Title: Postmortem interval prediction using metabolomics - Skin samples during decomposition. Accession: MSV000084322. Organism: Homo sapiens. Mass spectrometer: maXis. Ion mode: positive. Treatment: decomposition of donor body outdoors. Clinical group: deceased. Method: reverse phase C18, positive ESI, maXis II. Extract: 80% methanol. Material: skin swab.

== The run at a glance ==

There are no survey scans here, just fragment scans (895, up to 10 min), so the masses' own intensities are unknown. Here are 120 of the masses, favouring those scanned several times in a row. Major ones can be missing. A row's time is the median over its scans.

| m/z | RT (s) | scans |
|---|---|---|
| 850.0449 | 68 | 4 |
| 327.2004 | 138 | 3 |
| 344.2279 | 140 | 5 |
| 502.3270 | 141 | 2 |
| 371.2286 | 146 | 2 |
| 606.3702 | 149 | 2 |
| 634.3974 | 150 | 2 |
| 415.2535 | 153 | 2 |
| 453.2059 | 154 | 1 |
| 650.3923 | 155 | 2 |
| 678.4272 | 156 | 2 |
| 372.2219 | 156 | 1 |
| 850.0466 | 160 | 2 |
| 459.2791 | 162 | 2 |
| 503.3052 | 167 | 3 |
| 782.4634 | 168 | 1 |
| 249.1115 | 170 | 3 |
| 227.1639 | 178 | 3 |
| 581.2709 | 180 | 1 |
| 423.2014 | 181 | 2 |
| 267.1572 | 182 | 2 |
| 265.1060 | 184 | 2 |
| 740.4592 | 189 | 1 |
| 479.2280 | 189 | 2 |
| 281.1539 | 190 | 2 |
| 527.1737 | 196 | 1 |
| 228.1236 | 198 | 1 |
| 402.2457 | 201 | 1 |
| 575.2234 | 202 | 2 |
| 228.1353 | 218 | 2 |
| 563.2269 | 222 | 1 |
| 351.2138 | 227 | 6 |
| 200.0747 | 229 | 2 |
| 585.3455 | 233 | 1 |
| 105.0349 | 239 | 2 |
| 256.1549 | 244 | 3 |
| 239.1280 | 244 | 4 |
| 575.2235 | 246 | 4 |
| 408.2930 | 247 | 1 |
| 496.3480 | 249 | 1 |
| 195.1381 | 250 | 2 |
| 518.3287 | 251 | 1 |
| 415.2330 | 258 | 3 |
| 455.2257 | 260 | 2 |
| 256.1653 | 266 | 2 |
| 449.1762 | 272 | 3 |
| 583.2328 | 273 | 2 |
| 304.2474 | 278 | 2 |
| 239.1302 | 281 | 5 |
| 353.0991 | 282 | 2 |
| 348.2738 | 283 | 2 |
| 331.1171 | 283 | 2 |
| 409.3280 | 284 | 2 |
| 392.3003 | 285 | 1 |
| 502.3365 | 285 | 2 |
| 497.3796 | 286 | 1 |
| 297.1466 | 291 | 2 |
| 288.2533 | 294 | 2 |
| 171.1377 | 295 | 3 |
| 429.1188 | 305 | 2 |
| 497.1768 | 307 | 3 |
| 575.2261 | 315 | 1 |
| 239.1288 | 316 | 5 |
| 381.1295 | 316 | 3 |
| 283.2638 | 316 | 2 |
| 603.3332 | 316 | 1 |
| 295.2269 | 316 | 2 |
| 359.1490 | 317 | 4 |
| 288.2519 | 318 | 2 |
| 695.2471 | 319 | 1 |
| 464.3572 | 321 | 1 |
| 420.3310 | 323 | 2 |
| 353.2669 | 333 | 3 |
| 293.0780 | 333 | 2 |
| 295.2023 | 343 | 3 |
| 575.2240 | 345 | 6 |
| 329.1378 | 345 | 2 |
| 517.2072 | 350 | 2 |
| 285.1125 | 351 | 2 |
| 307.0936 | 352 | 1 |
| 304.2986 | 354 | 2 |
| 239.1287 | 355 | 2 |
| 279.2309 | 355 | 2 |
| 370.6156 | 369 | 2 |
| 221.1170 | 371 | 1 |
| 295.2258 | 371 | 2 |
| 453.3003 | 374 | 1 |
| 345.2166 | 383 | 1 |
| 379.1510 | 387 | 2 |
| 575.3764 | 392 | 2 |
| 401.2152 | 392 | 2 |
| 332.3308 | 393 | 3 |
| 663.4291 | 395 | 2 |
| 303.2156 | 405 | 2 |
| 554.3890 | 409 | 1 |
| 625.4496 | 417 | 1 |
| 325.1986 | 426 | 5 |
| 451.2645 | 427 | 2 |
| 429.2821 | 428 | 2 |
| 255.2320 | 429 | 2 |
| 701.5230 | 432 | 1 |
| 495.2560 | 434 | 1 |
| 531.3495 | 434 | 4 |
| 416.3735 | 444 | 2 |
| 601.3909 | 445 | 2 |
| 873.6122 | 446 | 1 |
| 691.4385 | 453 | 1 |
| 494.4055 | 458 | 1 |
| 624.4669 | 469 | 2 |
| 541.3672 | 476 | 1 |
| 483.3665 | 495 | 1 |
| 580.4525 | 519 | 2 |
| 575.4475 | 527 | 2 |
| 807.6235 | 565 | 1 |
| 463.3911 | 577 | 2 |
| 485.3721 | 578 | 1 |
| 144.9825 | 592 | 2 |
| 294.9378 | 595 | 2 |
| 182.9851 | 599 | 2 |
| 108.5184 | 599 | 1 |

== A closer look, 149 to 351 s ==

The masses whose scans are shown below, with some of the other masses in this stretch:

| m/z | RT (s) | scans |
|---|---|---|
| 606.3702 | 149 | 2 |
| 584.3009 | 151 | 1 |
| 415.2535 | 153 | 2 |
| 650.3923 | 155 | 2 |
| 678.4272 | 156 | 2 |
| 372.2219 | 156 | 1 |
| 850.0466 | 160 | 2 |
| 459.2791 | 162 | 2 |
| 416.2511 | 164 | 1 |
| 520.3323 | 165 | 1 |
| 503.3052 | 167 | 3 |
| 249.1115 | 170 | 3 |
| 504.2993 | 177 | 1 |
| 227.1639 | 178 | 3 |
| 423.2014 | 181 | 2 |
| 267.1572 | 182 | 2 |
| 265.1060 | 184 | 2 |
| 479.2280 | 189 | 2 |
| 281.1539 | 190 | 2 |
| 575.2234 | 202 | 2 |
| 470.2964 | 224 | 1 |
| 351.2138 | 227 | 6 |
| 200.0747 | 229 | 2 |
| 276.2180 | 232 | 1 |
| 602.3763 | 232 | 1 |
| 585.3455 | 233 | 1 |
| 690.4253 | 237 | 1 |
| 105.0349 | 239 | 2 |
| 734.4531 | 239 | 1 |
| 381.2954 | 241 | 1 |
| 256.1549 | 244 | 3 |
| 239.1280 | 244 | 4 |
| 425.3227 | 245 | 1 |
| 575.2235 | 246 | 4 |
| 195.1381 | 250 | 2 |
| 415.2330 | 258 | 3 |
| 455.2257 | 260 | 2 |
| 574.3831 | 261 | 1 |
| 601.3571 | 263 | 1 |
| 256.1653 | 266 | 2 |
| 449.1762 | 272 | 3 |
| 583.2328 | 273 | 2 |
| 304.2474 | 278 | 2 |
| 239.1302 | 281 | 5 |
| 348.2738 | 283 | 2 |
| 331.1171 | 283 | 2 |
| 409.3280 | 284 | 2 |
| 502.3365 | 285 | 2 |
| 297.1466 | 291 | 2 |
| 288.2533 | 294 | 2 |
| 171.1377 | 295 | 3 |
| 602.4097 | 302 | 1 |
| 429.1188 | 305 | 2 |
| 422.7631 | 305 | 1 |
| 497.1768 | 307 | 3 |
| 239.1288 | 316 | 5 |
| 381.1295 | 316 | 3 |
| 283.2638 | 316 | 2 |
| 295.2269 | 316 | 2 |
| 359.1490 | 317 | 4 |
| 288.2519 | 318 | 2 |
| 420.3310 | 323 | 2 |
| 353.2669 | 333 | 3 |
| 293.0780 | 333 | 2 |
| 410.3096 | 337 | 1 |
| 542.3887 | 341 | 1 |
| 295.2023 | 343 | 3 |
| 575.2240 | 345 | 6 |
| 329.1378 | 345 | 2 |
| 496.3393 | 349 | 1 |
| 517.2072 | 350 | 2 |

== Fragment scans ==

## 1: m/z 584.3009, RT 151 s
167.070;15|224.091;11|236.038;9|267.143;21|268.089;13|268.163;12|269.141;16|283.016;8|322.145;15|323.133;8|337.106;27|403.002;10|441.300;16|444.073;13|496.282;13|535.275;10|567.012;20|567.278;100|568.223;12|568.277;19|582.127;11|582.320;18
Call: Losses from the precursor: NH3 to 567.278. Ranked ion formulas (unconfirmed): C33H43FNO7+ 0.15.

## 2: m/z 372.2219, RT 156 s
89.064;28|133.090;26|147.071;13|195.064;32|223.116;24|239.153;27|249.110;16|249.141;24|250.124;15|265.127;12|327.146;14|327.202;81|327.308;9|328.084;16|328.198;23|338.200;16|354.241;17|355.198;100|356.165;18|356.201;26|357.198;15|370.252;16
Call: Losses from the precursor: NH3 to 355.198, CH3NO to 327.202.

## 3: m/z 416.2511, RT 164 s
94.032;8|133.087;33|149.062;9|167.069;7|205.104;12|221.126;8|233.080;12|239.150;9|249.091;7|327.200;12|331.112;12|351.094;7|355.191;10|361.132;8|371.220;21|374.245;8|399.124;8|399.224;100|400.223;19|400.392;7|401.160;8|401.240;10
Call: Losses from the precursor: NH3 to 399.224. Ranked ion formulas (unconfirmed): C21H35N3NaO4+ 0.20.

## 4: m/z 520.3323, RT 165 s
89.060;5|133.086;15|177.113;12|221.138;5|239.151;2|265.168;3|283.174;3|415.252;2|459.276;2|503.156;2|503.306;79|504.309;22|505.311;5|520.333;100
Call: [M+NH4]+ of C22H46O12, probably undecaethylene glycol, OCCOCCOCCOCCOCCOCCOCCOCCOCCOCCOCCO. Confidence 0.86. Likely class: Organooxygen compounds.
Chance of each structure for C22H46O12 [M+NH4]+:
  undecaethylene glycol, OCCOCCOCCOCCOCCOCCOCCOCCOCCOCCOCCO (0.86)
  not listed (0.14)
Fragment ions:
  m/z 89.060 C4H9O2+ (*CCOCCO)
  m/z 133.086 C6H13O3+ (*CCOCCOCCO)
  m/z 177.113 C8H17O4+ (*CCOCCOCCOCCO)
  m/z 221.138 C10H21O5+ (*CCOCCOCCOCCOCCO)
  m/z 503.306 C22H47O12+
  m/z 520.333 precursor

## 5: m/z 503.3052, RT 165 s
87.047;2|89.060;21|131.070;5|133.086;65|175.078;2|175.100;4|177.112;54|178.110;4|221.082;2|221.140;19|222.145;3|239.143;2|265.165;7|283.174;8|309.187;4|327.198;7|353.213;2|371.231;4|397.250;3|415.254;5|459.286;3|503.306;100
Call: Elutes with scan 4, and together they fit one molecule, C22H46O12, as [M+NH4]+ there and [M+H]+ here. [M+H]+ of C22H46O12. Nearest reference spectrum undecaethylene glycol, C(COCCOCCOCCOCCOCCOCCO)OCCOCCOCCOCCO; the fit is partial, so an isomer is as likely. (Organic oxygen compounds > Organooxygen compounds).
Fragment ions:
  m/z 89.060 C4H9O2+
  m/z 131.070 C6H11O3+
  m/z 133.086 C6H13O3+
  m/z 177.112 C8H17O4+
  m/z 221.140 C10H21O5+
  m/z 265.165 C12H25O6+
  m/z 283.174 C12H27O7+
  m/z 327.198 C14H31O8+
  m/z 503.306 precursor

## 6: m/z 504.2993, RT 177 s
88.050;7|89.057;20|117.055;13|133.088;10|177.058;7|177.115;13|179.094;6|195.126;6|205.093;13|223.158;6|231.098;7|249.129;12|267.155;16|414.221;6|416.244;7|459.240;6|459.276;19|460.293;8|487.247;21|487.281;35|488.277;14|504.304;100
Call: Tentative composition C21H46NO12+. The call may need more than this one scan. Confidence 0.74.
Fragment ions:
  m/z 117.055 C5H9O3+
  m/z 133.088 C6H13O3+
  m/z 249.129 C18H17O+
  m/z 459.240 C19H39O12+
  m/z 459.276 C20H43O11+
  m/z 504.304 precursor

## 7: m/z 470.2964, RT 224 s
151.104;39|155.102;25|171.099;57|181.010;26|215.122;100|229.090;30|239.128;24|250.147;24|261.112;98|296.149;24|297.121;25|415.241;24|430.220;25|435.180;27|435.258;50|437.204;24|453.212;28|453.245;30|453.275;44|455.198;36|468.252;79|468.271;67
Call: Losses from the precursor: NH3 to 453.275, H2O + NH3 to 435.258.

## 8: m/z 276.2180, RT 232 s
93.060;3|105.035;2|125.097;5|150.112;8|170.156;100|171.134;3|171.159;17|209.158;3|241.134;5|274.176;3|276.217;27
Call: [M+H]+ of C14H29NO4, probably N-[2-[2-(2-hydroxyethoxy)ethoxy]ethyl]octanamide, CCCCCCCC(=O)NCCOCCOCCO. Confidence 0.78. Likely class: Carboxylic acids and derivatives.
Chance of each structure for C14H29NO4 [M+H]+:
  N-[2-[2-(2-hydroxyethoxy)ethoxy]ethyl]octanamide, CCCCCCCC(=O)NCCOCCOCCO (0.78)
  not listed (0.22)
Fragment ions:
  m/z 125.097 C8H13O+
  m/z 150.112 C6H16NO3+ (*NCCOCCOCCO)
  m/z 170.156 C10H20NO+ (*CCNC(=O)CCCCCCC)
  m/z 276.217 precursor

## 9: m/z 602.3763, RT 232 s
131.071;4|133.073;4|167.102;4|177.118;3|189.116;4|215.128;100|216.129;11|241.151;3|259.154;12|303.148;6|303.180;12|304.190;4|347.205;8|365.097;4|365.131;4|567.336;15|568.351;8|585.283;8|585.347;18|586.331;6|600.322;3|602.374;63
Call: Ion C27H56NO13+, likely [M+NH4]+ of C27H52O13; structure open. Confidence 0.92.
Chance of each structure for C27H52O13 [M+NH4]+:
  O=C(O)CCCCCCCC(=O)OCCOCCOCCOCCOCCOCCOCCOCCOCCO (in silico) (0.19)
  not listed (0.81)
Fragment ions:
  m/z 215.128 C11H19O4+
  m/z 259.154 C13H23O5+
  m/z 303.180 C15H27O6+
  m/z 304.190 C18H26NO3+
  m/z 365.131 C11H25O13+
  m/z 567.336 C27H51O12+
  m/z 585.347 C27H53O13+
  m/z 602.374 precursor

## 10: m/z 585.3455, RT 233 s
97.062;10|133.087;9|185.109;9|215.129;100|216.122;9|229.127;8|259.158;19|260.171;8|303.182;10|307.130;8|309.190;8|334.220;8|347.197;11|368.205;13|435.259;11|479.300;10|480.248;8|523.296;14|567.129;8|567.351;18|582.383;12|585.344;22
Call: Elutes with scan 9, and the two masses fit one molecule, C27H52O13, as [M+NH4]+ there and [M+H]+ here. So this ion is probably C27H53O13+.
Fragment ions:
  m/z 133.087 C6H13O3+
  m/z 215.129 C11H19O4+
  m/z 303.182 C15H27O6+
  m/z 307.130 C20H19O3+
  m/z 309.190 C14H29O7+
  m/z 435.259 C21H39O9+
  m/z 585.344 precursor

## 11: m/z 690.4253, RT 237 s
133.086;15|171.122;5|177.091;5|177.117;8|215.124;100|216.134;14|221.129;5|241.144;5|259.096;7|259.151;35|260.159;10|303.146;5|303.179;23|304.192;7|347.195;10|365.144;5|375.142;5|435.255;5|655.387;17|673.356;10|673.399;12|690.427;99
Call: Losses from the precursor: NH3 to 673.399, H2O + NH3 to 655.387.

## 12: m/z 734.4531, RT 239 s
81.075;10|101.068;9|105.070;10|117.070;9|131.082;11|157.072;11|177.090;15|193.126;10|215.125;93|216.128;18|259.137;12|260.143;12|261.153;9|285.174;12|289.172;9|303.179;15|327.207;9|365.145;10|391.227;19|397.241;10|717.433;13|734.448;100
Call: Losses from the precursor: NH3 to 717.433. Small ions: 117.070 C9H9+, 105.070 C8H9+.

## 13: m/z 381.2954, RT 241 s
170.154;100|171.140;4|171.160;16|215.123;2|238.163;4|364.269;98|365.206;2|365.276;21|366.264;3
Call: Losses from the precursor: NH3 to 364.269. Ranked ion formulas (unconfirmed): C18H41N2O6+ 0.55. Under C18H41N2O6+: peaks explained: 364.269 C18H38NO6+, 238.163 C10H24NO5+, 171.140 C10H19O2+, 170.154 C10H20NO+.

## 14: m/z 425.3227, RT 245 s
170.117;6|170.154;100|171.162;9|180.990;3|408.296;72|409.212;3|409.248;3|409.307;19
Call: Losses from the precursor: NH3 to 408.296.

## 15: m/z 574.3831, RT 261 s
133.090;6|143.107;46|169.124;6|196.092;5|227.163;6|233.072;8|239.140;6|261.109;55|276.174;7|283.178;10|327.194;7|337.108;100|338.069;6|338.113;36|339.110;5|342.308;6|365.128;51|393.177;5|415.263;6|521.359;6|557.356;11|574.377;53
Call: Losses from the precursor: NH3 to 557.356. Small ions: 169.124 C10H17O2+.

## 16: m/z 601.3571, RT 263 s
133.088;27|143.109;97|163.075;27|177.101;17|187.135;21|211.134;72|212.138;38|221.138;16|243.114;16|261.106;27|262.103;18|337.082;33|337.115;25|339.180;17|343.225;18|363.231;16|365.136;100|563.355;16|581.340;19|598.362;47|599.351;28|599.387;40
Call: Tentative composition C38H49O6+. This scan alone may not settle the call. Much of the strong signal is not assigned to this ion.

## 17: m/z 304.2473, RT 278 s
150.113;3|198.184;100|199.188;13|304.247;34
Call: Ion C16H34NO4+, likely [M+H]+ of C16H33NO4; structure open. Confidence 0.99.
Chance of each structure for C16H33NO4 [M+H]+:
  CCCCCCCCCC(=O)NCCOCCOCCO (in silico) (0.23)
  not listed (0.77)
Fragment ions:
  m/z 198.184 C12H24NO+
  m/z 304.247 precursor

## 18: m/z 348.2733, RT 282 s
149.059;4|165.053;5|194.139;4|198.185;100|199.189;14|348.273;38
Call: Ion C18H38NO5+, likely [M+H]+ of C18H37NO5; structure open. Confidence 1.00.
Chance of each structure for C18H37NO5 [M+H]+:
  CCCCCCCCCC(=O)NCCOCCOCCOCCO (in silico) (0.23)
  not listed (0.77)
Fragment ions:
  m/z 149.059 C9H9O2+
  m/z 194.139 C8H20NO4+
  m/z 198.185 C12H24NO+
  m/z 348.273 precursor

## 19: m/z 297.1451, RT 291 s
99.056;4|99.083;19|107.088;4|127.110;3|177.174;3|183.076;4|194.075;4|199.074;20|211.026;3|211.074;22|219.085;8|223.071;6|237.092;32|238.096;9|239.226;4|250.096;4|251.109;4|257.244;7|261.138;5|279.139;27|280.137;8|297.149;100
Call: Tentative composition C19H21O3+. This scan alone may not settle the call. Confidence 0.85.
Fragment ions:
  m/z 127.110 C8H15O+
  m/z 199.074 C13H11O2+
  m/z 211.074 C14H11O2+
  m/z 237.092 C16H13O2+
  m/z 251.109 C17H15O2+
  m/z 279.139 C19H19O2+
  m/z 297.149 precursor

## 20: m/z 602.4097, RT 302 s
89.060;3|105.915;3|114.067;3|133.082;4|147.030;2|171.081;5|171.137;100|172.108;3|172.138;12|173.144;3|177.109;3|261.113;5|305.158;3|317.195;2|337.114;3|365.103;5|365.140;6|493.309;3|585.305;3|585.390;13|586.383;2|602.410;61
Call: Ion C28H60NO12+, likely [M+NH4]+ of C28H56O12; structure open. Confidence 0.93.
Fragment ions:
  m/z 171.081 C12H11O+
  m/z 171.137 C10H19O2+
  m/z 261.113 C15H17O4+
  m/z 585.390 C28H57O12+
  m/z 602.410 precursor

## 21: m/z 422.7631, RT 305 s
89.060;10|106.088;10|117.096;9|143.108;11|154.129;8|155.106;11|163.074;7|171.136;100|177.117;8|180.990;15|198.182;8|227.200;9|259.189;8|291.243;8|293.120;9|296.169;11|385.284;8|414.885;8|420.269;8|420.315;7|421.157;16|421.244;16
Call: Small ions: 143.108 C8H15O2+, 106.088 C4H12NO2+, 89.060 C4H9O2+.

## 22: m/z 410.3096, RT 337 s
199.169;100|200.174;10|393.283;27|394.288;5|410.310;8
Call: Ion C20H44NO7+, likely [M+NH4]+ of C20H40O7; structure open. Confidence 0.99. Likely class: Fatty Acyls.
Chance of each structure for C20H40O7 [M+NH4]+:
  CCCCCCCCCC(=O)OCCOCCOCCOCCOCCO (0.41)
  not listed (0.59)
Fragment ions:
  m/z 199.169 C12H23O2+
  m/z 393.283 C20H41O7+
  m/z 410.310 precursor

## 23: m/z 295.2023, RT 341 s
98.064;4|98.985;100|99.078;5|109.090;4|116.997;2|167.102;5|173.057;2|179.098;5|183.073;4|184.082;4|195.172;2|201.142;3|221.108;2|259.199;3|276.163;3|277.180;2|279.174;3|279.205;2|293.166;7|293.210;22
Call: Tentative composition C14H32O4P+. Confidence 0.61. Likely class: Organic phosphoric acids and derivatives.
Fragment ions:
  m/z 98.985 H4O4P+

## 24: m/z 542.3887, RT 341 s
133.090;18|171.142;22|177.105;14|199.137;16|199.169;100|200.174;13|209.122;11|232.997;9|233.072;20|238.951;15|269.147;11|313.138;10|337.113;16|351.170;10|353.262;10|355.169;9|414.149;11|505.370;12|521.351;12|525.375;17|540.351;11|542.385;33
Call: Composition C26H56NO10+; not identified further. This scan alone may not settle the call.

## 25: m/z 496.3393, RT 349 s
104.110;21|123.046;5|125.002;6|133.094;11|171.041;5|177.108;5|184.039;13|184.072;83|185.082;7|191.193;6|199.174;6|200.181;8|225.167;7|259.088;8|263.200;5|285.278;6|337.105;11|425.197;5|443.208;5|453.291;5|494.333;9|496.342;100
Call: Composition C24H51NO7P+; not identified further. Confidence 0.96. Likely class: Glycerophospholipids.
Fragment ions:
  m/z 171.041 C4H12O5P+
  m/z 184.072 C5H15NO4P+
  m/z 185.082 C9H13O4+
  m/z 263.200 C17H27O2+
  m/z 285.278 C18H37O2+
  m/z 496.342 precursor

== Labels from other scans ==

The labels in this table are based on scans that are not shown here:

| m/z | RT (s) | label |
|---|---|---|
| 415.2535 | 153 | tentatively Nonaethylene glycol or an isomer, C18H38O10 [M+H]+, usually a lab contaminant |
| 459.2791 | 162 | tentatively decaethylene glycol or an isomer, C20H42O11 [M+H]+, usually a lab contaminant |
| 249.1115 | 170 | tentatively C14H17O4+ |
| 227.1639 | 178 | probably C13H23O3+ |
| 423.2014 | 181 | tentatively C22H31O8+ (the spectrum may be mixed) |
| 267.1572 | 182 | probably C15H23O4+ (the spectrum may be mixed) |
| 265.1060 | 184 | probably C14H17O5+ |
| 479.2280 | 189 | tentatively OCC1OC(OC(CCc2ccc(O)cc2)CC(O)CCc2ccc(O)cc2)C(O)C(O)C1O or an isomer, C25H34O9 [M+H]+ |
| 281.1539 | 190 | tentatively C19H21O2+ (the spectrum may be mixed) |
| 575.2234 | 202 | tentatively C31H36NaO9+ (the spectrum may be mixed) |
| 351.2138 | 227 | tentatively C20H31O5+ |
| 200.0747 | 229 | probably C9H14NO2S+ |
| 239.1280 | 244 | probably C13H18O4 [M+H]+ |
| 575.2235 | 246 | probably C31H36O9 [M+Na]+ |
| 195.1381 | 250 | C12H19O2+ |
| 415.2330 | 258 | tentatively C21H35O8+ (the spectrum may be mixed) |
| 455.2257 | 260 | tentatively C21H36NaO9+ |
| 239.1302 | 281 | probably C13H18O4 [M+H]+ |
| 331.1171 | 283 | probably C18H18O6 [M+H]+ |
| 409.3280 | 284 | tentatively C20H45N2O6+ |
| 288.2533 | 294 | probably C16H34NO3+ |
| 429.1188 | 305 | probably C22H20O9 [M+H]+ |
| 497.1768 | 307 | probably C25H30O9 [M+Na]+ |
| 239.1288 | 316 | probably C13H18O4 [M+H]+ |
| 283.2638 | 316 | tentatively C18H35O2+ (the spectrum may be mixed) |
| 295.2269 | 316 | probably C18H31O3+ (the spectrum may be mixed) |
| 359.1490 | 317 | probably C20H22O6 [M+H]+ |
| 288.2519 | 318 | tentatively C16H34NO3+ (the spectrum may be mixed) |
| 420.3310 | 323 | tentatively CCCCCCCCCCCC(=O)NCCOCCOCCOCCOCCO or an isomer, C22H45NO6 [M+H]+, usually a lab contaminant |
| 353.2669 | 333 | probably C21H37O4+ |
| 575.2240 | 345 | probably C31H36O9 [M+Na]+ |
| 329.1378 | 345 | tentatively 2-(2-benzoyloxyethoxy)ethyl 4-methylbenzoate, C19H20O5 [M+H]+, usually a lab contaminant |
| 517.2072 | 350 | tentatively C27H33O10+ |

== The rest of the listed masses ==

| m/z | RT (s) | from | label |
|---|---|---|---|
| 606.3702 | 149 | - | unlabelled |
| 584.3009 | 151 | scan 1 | unlabelled |
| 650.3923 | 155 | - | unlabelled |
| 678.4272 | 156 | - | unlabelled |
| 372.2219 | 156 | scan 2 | unlabelled |
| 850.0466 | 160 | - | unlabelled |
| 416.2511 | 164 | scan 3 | unlabelled |
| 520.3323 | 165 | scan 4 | likely undecaethylene glycol, C22H46O12 [M+NH4]+, usually a lab contaminant |
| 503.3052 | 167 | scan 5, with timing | probably [M+H]+ of the molecule that gives 520.3323 (likely undecaethylene glycol), usually a lab contaminant |
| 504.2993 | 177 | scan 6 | tentatively C21H46NO12+ |
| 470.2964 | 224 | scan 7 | unlabelled |
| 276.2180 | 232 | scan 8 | likely N-[2-[2-(2-hydroxyethoxy)ethoxy]ethyl]octanamide, C14H29NO4 [M+H]+ |
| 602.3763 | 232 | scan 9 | probably C27H52O13 [M+NH4]+ |
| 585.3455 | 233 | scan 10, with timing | probably [M+H]+ of the molecule that gives 602.3763 (C27H52O13) |
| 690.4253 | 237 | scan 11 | unlabelled |
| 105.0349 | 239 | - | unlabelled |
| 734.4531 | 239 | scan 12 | unlabelled |
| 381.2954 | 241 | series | likely an ethoxylated polymer, one of a series 44.026 Da apart in neutral mass |
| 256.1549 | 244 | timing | probably [M+NH4]+ of the molecule that gives 239.1280 (C13H18O4) |
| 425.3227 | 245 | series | likely an ethoxylated polymer, one of a series 44.026 Da apart in neutral mass |
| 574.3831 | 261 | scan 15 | unlabelled |
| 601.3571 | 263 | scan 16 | tentatively C38H49O6+ (the spectrum may be mixed) |
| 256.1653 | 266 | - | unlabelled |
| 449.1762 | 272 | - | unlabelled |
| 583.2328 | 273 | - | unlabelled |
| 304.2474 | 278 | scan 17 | probably C16H33NO4 [M+H]+ |
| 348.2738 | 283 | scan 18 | probably C18H37NO5 [M+H]+ |
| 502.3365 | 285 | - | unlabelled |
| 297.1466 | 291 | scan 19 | tentatively C19H21O3+ |
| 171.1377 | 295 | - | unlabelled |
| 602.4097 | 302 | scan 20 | probably C28H56O12 [M+NH4]+ |
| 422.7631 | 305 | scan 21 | unlabelled |
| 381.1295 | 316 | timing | probably [M+Na]+ of the molecule that gives 359.1490 (C20H22O6) |
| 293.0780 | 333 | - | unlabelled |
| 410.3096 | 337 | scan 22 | probably C20H40O7 [M+NH4]+ |
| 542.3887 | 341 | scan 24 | probably C26H56NO10+ |
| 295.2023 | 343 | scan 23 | tentatively C14H32O4P+ |
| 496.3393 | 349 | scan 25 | C24H51NO7P+ |

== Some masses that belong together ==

- At 165 s, 2 masses probably come from one molecule, likely undecaethylene glycol (C22H46O12), usually a lab contaminant: 520.3323 [M+NH4]+ and 503.3052 [M+H]+.
- At 232 s, 2 masses probably come from one molecule, C27H52O13: 602.3763 [M+NH4]+ and 585.3455 [M+H]+.
- At 244 s, 2 masses probably come from one molecule, C13H18O4: 239.1280 [M+H]+ and 256.1549 [M+NH4]+.
- At 317 s, 2 masses probably come from one molecule, C20H22O6: 359.1490 [M+H]+ and 381.1295 [M+Na]+.